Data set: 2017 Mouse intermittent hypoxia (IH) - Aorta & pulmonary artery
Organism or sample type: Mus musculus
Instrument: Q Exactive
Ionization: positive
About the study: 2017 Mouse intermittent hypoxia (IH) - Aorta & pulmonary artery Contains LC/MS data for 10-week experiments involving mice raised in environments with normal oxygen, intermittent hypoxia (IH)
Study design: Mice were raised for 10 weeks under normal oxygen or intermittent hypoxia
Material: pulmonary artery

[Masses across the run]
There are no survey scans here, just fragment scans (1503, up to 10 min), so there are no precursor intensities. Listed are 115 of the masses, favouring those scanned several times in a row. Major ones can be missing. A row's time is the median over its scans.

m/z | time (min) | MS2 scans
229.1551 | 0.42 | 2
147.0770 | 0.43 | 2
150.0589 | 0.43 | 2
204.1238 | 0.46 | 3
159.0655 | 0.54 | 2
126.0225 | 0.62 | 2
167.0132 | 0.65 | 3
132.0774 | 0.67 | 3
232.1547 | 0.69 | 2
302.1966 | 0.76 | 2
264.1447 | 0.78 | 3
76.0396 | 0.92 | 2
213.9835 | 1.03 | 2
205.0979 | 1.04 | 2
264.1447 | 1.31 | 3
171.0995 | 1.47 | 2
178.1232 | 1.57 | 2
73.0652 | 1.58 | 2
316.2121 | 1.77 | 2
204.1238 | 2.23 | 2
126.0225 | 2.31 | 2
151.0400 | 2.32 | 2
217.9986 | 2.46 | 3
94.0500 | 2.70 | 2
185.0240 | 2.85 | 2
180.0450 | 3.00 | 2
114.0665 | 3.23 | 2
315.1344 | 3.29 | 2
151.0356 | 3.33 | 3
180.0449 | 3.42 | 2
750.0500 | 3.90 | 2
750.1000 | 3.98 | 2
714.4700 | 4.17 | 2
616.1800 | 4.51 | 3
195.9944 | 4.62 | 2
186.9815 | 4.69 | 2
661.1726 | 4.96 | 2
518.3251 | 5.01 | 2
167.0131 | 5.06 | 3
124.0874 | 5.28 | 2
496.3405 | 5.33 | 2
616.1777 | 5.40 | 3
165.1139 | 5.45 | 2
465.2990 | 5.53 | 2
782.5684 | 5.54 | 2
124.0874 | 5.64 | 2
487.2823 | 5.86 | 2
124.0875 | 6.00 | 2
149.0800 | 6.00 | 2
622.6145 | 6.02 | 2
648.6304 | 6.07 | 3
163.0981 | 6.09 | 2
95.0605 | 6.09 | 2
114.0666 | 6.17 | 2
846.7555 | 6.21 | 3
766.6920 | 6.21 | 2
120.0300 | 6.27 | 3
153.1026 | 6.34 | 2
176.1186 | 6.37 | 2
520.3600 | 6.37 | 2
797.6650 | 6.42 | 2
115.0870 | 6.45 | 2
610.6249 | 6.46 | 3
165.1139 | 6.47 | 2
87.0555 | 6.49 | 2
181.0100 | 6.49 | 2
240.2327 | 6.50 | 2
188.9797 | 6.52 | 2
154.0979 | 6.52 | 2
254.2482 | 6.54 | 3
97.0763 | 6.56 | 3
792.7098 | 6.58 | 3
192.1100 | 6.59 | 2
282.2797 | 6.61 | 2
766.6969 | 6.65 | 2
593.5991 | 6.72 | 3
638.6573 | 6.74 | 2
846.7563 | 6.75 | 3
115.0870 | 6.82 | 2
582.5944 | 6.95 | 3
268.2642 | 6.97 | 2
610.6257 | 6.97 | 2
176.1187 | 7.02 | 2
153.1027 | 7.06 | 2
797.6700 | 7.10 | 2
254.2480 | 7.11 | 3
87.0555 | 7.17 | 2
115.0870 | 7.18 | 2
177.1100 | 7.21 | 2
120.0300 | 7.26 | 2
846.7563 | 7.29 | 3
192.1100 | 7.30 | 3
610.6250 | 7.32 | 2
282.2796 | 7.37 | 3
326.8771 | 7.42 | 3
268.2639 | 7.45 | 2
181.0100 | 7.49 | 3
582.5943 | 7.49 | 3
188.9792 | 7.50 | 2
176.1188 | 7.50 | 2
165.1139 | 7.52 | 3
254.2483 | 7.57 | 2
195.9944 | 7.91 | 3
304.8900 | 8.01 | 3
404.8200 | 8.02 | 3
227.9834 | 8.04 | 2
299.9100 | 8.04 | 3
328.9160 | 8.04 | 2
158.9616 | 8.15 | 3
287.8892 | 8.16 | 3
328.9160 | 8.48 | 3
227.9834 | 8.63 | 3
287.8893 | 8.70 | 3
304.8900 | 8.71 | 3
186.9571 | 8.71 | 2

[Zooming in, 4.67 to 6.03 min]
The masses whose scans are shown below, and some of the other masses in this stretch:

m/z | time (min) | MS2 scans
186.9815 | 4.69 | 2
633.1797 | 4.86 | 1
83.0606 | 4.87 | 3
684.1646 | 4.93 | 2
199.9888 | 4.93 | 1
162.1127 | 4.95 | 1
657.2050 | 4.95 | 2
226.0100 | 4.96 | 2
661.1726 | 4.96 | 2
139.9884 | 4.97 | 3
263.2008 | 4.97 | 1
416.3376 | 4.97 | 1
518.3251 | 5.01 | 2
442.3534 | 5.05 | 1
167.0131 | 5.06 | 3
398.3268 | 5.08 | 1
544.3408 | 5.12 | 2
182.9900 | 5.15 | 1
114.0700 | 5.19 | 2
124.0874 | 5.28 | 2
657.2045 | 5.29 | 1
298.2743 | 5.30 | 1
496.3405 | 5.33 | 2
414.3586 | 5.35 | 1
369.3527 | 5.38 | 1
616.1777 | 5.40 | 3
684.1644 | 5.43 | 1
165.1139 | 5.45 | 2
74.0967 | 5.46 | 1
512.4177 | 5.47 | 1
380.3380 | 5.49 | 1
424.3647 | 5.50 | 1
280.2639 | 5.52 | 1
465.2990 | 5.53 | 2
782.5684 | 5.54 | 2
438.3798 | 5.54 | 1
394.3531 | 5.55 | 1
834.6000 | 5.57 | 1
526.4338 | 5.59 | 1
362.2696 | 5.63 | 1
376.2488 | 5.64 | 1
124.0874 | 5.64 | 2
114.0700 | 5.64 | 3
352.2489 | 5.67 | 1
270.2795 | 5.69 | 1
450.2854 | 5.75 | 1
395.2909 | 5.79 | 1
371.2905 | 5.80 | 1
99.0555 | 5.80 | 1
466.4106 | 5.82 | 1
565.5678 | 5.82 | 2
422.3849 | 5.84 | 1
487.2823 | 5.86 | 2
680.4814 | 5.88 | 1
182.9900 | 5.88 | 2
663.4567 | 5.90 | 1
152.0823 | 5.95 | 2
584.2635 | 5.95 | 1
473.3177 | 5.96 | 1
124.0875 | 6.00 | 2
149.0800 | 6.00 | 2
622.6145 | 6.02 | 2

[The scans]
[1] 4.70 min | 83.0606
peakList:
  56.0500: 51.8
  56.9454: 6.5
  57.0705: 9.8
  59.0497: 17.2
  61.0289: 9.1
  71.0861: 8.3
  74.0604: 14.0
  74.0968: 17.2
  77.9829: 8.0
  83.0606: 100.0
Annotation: Tentatively Fomepizole, Cc1cn[nH]c1 (C4H6N2, [M+H]+).

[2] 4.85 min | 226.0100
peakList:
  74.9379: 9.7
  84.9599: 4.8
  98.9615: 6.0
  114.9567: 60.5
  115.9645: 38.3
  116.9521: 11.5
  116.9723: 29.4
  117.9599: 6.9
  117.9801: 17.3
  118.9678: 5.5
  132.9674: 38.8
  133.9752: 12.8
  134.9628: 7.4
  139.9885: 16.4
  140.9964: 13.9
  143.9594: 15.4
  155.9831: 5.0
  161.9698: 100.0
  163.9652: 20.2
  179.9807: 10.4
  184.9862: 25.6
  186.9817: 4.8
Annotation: Likely inorganic or metal-containing ion. Confidence 0.80.

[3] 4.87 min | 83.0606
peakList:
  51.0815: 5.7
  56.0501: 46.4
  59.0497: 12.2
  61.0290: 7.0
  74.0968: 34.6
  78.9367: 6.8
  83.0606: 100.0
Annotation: Tentatively Fomepizole, Cc1cn[nH]c1 (C4H6N2, [M+H]+).

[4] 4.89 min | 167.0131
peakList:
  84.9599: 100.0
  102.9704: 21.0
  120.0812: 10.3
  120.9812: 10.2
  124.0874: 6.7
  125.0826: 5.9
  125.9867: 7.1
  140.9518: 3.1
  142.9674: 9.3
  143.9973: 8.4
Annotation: Probably not a sample metabolite as such: calcium adduct ion, CaC5H7N2O2+. Confidence 0.86.

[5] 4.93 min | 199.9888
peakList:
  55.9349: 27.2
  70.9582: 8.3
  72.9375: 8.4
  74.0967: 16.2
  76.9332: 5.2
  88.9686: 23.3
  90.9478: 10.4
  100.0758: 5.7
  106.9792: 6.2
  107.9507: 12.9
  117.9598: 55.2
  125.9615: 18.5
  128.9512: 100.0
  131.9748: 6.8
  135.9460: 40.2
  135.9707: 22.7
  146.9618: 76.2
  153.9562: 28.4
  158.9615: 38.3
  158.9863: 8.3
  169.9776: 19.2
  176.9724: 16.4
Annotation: Likely inorganic or metal-containing ion. Confidence 0.80.

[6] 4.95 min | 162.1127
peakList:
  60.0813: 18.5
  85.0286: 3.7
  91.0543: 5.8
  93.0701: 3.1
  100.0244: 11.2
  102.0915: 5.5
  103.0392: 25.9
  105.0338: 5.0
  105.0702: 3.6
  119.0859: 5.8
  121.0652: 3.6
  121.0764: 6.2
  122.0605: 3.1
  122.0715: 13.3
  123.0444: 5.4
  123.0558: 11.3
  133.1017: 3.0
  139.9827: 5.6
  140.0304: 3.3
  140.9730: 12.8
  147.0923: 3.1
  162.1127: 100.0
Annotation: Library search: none. No confident formula. Mass differences fit C3H9N to 103.0392, C2H4O2 to 102.0915. Low-mass fragments fit 103.0392 C4H7O3+, 60.0813 C3H10N+.

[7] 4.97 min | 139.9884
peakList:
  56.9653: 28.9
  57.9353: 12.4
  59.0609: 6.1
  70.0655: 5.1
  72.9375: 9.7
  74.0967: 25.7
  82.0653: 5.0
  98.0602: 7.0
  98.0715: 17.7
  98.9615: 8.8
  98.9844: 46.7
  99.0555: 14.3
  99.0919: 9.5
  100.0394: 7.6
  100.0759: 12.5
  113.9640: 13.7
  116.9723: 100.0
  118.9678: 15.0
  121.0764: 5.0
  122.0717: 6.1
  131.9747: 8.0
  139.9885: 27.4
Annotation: Likely inorganic or metal-containing ion. This scan alone may not settle the call. Confidence 0.78.

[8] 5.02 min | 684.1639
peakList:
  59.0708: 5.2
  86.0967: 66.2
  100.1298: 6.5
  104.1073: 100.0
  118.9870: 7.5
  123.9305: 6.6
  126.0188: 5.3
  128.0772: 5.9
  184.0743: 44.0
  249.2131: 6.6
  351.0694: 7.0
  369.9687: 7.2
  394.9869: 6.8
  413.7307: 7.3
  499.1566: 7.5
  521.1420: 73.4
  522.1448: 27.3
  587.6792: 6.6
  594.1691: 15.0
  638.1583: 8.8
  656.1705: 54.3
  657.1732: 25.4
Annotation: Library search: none. No confident formula. Mass differences fit CO to 656.1705. Low-mass fragments fit 126.0188 C5H4NO3+, 104.1073 C5H14NO+, 86.0967 C5H12N+. Often a marker: 104.1073 (choline); isomers are possible.

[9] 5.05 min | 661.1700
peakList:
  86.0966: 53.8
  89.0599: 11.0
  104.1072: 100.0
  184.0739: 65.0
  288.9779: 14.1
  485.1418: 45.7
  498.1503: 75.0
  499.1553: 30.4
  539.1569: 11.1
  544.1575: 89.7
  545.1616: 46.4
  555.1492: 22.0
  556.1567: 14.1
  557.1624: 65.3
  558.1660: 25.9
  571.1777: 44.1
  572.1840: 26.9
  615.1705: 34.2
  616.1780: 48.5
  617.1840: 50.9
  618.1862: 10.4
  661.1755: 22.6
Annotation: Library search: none. No confident formula. Low-mass fragments fit 104.1072 C5H14NO+, 89.0599 C4H9O2+, 86.0966 C5H12N+. Often a marker: 104.1072 (choline); isomers are possible.

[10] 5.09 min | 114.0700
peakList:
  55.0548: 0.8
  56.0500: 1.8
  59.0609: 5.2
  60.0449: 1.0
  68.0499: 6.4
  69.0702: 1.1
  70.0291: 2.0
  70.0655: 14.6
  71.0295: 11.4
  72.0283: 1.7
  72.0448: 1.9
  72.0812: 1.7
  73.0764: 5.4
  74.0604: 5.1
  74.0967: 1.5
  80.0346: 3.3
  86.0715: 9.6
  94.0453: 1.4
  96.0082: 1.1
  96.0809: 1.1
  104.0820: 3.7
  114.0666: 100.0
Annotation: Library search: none. No confident formula. Low-mass fragments fit 55.0548 C4H7+.

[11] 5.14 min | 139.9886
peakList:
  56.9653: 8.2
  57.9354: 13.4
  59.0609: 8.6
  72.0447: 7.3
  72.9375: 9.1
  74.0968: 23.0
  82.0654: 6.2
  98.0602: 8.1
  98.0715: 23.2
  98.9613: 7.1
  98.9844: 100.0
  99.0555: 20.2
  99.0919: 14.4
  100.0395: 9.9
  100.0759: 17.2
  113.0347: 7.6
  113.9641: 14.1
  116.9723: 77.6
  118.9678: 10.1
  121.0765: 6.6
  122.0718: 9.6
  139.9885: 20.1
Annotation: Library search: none. No confident formula.

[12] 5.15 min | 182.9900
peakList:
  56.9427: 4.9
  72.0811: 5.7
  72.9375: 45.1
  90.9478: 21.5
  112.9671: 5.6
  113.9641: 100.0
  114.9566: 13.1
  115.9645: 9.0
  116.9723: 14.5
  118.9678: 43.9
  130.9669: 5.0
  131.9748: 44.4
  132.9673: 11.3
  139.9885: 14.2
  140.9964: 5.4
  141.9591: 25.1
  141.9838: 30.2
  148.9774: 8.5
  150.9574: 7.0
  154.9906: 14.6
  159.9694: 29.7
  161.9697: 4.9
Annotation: Likely inorganic or metal-containing ion. Confidence 0.80.

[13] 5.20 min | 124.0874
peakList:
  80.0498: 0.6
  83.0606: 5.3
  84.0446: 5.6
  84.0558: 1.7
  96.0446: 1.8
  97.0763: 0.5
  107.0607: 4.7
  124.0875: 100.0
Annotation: Composition C6H10N3+; not identified further. Confidence 1.00. Class: Diazines.
Assigned peaks:
  80.0498 = C5H6N+ (CH4N2 lost)
  83.0606 = C4H7N2+ (C2H3N lost)
  84.0558 = C3H6N3+ (C3H4 lost)
  97.0763 = C5H9N2+ (HCN lost)
  107.0607 = C6H7N2+ (NH3 lost)
  124.0875 = C6H10N3+ precursor

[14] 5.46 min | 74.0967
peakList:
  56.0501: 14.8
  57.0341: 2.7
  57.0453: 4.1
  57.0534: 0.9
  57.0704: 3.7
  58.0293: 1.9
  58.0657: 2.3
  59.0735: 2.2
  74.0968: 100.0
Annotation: Ion formula probably C4H12N+. May be an in-source fragment.

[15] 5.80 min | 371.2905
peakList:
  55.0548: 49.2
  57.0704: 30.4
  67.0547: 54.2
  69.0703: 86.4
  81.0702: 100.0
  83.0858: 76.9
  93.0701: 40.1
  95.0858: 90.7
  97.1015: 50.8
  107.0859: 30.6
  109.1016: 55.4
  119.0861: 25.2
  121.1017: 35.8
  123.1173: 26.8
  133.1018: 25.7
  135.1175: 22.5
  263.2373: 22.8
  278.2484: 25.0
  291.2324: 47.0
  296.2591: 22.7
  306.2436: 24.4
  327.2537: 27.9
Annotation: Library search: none. Candidate ion formulas, none certain: C20H39N2O4+, score 0.82. If right, neutral C20H38N2O4, [M+H]+. Under C20H39N2O4+: peaks explained: 327.2537 C19H35O4+, 306.2436 C19H32NO2+, 296.2591 C18H34NO2+, 291.2324 C19H31O2+, 278.2484 C18H32NO+, 263.2373 C18H31O+, 135.1175 C10H15+, 133.1018 C10H13+, 123.1173 C9H15+, 121.1017 C9H13+, 119.0861 C9H11+, 109.1016 C8H13+, 107.0859 C8H11+, 97.1015 C7H13+, 95.0858 C7H11+, 93.0701 C7H9+, 83.0858 C6H11+, 81.0702 C6H9+, 69.0703 C5H9+, 67.0547 C5H7+, 57.0704 C4H9+, 55.0548 C4H7+. Mass differences fit C2H5NO2 to 296.2591.

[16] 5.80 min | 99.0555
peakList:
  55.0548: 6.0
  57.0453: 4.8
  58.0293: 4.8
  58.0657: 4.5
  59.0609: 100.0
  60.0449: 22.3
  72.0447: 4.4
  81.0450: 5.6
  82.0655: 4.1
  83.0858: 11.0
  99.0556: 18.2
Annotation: C4H7N2O+; most likely C4H6N2O as [M+H]+. No structure assigned. Confidence 0.72.
Assigned peaks:
  57.0453 = C2H5N2+ (C2H2O lost)
  58.0293 = C2H4NO+ (C2H3N lost)
  60.0449 = C2H6NO+ (C2HN lost)
  72.0447 = C3H6NO+ (HCN lost)
  81.0450 = C4H5N2+ (H2O lost)
  99.0556 = C4H7N2O+ precursor

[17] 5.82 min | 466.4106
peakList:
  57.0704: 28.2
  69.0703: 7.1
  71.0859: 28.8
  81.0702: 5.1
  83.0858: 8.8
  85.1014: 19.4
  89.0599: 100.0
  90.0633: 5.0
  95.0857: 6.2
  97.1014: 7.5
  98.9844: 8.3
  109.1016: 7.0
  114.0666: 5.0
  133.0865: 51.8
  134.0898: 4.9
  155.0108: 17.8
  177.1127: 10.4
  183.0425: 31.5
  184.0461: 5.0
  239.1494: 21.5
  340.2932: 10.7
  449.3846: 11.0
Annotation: [M+NH4]+ of C25H52O6; a weak lead is CCCCCCCCCCCCCCCOCCOCCOCCOCCOCCO or something close to it. Confidence 0.52. Class: Organooxygen compounds.
Assigned peaks:
  57.0704 = C4H9+
  69.0703 = C5H9+
  71.0859 = C5H11+
  81.0702 = C6H9+
  83.0858 = C6H11+
  85.1014 = C6H13+
  95.0857 = C7H11+
  97.1014 = C7H13+
  109.1016 = C8H13+
  239.1494 = C10H23O6+
  449.3846 = C25H53O6+ (NH3 lost)

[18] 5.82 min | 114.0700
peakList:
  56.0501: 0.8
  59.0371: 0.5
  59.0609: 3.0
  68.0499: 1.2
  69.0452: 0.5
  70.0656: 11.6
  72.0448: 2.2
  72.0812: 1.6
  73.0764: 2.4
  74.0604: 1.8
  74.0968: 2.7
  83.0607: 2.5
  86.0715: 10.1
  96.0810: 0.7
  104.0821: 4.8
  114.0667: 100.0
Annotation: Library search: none. No confident formula.

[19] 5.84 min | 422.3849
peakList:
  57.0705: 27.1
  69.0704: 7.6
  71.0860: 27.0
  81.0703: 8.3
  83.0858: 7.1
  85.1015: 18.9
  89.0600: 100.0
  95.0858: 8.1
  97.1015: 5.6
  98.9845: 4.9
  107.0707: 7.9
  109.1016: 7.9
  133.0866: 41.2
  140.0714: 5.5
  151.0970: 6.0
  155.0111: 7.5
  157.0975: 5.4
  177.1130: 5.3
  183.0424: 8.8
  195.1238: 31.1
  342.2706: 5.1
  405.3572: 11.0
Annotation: [M+NH4]+ of C23H48O5; a weak lead is 2-[2-[2-(2-pentadecoxyethoxy)ethoxy]ethoxy]ethanol, CCCCCCCCCCCCCCCOCCOCCOCCOCCO or something close to it. Confidence 0.68. Class: Organooxygen compounds.
Assigned peaks:
  57.0705 = C4H9+
  69.0704 = C5H9+
  71.0860 = C5H11+
  81.0703 = C6H9+
  83.0858 = C6H11+
  85.1015 = C6H13+
  95.0858 = C7H11+
  97.1015 = C7H13+
  107.0707 = C4H11O3+
  109.1016 = C8H13+
  151.0970 = C6H15O4+
  195.1238 = C8H19O5+
  405.3572 = C23H49O5+ (NH3 lost)

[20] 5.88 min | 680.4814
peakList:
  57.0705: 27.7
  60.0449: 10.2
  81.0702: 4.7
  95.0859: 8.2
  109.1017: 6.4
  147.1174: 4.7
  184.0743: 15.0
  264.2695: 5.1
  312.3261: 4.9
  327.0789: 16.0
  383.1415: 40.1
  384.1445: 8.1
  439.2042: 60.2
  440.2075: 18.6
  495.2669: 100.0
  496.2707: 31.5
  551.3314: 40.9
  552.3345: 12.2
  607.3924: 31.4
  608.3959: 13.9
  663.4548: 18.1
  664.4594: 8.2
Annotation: Tentatively Tris(2,4-di-tert-butylphenyl)phosphate, CC(C)(C)c1ccc(OP(=O)(Oc2ccc(C(C)(C)C)cc2C(C)(C)C)Oc2ccc(C(C)(C)C)cc2C(C)(C)C)c(C(C)(C)C)c1 (C42H63O4P, [M+NH4]+). Confidence 0.59. Class: Organic phosphoric acids and derivatives.
Possible structures for C42H63O4P [M+NH4]+ (probability):
  Tris(2,4-di-tert-butylphenyl)phosphate, CC(C)(C)c1ccc(OP(=O)(Oc2ccc(C(C)(C)C)cc2C(C)(C)C)Oc2ccc(C(C)(C)C)cc2C(C)(C)C)c(C(C)(C)C)c1 0.59
  other 0.41
Assigned peaks:
  57.0705 = C4H9+
  81.0702 = C6H9+
  95.0859 = C7H11+
  109.1017 = C8H13+
  147.1174 = C11H15+
  184.0743 = C5H15NO4P+
  264.2695 = C18H34N+
  312.3261 = C20H42NO+
  327.0789 = C18H16O4P+
  383.1415 = C22H24O4P+
  439.2042 = C26H32O4P+
  495.2669 = C30H40O4P+
  551.3314 = C34H48O4P+
  607.3924 = C38H56O4P+ (C4H11N lost)
  663.4548 = C42H64O4P+ (NH3 lost)

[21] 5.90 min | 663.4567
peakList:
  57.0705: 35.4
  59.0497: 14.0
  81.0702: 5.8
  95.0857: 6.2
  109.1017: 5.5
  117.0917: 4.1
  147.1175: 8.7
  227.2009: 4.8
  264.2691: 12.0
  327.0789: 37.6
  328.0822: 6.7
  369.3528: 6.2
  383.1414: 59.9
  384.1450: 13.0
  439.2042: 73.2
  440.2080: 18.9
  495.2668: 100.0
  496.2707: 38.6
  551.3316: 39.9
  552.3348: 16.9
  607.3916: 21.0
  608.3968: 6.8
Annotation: Appears at about the same time as scan 20, and together they fit one molecule, C42H63O4P, as [M+NH4]+ there and [M+H]+ here. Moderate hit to Tris(2,4-di-tert-butylphenyl)phosphate, CC(C)(C)c1ccc(OP(=O)(Oc2ccc(C(C)(C)C)cc2C(C)(C)C)Oc2ccc(C(C)(C)C)cc2C(C)(C)C)c(C(C)(C)C)c1; C42H63O4P as [M+H]+. The formula is firmer than the structure. Compound class: Organic acids and derivatives / Organic phosphoric acids and derivatives.
Assigned peaks:
  327.0789 = C18H16O4P+
  383.1414 = C22H24O4P+
  439.2042 = C26H32O4P+
  495.2668 = C30H40O4P+
  551.3316 = C34H48O4P+
  607.3916 = C38H56O4P+ (C4H8 lost)

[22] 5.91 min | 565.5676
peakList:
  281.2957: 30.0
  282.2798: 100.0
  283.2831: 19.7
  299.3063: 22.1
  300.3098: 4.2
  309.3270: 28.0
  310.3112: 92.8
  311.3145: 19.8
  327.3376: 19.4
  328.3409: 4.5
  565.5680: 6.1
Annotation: Likely N-[2-(hexadecanoylamino)ethyl]octadecanamide, CCCCCCCCCCCCCCCCCC(=O)NCCNC(=O)CCCCCCCCCCCCCCC or a close isomer (C36H72N2O2, [M+H]+). Confidence 0.73.
Assigned peaks:
  281.2957 = C18H37N2+
  282.2798 = C18H36NO+
  299.3063 = C18H39N2O+
  309.3270 = C20H41N2+
  310.3112 = C20H40NO+
  327.3376 = C20H43N2O+
  565.5680 = C36H73N2O2+ precursor

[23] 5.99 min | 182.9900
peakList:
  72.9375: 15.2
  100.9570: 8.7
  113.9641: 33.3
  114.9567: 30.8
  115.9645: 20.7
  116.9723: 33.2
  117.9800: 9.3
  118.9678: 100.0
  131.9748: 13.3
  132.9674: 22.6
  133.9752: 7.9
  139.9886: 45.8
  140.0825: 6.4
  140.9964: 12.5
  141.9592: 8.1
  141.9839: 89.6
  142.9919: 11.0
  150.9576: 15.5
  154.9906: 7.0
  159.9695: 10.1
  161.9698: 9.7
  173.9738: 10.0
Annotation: Likely inorganic or metal-containing ion. Confidence 0.80.

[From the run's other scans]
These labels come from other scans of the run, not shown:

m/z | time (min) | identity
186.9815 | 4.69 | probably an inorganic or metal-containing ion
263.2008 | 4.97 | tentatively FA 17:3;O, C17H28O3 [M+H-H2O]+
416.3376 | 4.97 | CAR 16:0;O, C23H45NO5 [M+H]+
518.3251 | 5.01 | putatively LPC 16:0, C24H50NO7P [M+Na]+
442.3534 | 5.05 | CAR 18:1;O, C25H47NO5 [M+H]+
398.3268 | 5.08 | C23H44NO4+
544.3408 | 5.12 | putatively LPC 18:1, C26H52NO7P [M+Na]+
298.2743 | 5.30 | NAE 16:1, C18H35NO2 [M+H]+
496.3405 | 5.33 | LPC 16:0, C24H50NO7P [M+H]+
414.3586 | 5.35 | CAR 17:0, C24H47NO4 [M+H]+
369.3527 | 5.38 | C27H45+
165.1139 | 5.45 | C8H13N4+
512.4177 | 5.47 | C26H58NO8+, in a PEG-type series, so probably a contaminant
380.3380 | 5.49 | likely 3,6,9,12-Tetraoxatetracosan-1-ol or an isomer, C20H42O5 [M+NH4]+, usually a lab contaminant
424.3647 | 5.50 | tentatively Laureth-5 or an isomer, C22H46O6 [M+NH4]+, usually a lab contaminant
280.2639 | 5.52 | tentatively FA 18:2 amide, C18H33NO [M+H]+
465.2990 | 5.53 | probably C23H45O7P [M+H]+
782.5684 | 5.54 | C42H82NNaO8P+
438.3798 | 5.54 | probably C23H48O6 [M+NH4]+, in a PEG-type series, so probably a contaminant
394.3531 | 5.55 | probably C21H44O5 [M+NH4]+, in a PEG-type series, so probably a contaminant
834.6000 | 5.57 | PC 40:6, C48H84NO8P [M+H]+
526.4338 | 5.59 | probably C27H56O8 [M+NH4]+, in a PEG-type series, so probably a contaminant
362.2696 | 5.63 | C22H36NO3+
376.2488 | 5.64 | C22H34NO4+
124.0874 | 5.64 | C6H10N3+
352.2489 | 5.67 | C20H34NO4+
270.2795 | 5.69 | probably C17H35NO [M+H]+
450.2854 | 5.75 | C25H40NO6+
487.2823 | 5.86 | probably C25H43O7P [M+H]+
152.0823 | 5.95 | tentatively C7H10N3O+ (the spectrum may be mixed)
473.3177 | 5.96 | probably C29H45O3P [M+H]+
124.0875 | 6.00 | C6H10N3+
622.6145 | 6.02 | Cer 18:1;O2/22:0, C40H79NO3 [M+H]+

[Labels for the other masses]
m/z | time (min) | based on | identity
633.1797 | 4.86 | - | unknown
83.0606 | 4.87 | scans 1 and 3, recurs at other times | tentatively Fomepizole, C4H6N2 [M+H]+ (perhaps background, or a peak's tail)
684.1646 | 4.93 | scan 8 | unknown
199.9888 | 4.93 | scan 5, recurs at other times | probably an inorganic or metal-containing ion (perhaps background, or a peak's tail)
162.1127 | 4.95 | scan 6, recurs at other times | unknown (perhaps background, or a peak's tail)
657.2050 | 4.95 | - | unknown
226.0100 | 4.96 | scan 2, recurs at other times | probably an inorganic or metal-containing ion (perhaps background, or a peak's tail)
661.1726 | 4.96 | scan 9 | unknown
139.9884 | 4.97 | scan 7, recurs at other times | probably an inorganic or metal-containing ion (perhaps background, or a peak's tail)
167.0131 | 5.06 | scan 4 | probably a calcium adduct ion
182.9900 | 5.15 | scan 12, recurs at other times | probably an inorganic or metal-containing ion (perhaps background, or a peak's tail)
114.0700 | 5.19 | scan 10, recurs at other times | unknown (perhaps background, or a peak's tail)
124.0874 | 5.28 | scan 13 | C6H10N3+
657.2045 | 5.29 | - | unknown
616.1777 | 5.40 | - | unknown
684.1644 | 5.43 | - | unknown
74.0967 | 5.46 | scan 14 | tentatively C4H12N+
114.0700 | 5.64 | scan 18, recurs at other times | unknown (perhaps background, or a peak's tail)
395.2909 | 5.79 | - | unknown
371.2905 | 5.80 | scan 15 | unknown
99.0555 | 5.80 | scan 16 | probably C4H6N2O [M+H]+
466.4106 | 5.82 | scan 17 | tentatively CCCCCCCCCCCCCCCOCCOCCOCCOCCOCCO or an isomer, C25H52O6 [M+NH4]+, usually a lab contaminant
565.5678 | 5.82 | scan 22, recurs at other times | likely N-[2-(hexadecanoylamino)ethyl]octadecanamide or an isomer, C36H72N2O2 [M+H]+, usually a lab contaminant (perhaps background, or a peak's tail)
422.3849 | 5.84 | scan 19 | tentatively 2-[2-[2-(2-pentadecoxyethoxy)ethoxy]ethoxy]ethanol or an isomer, C23H48O5 [M+NH4]+, usually a lab contaminant
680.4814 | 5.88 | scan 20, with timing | probably [M+NH4]+ of the molecule that gives 663.4567 (tentatively Tris(2,4-di-tert-butylphenyl)phosphate or an isomer), usually a lab contaminant
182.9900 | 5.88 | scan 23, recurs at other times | probably an inorganic or metal-containing ion (perhaps background, or a peak's tail)
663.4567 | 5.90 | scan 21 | tentatively Tris(2,4-di-tert-butylphenyl)phosphate or an isomer, C42H63O4P [M+H]+, usually a lab contaminant
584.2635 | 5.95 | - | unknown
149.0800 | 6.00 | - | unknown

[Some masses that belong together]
- At 5.90 min, 2 masses probably come from one molecule, tentatively Tris(2,4-di-tert-butylphenyl)phosphate or an isomer (C42H63O4P), usually a lab contaminant: 663.4567 [M+H]+ and 680.4814 [M+NH4]+.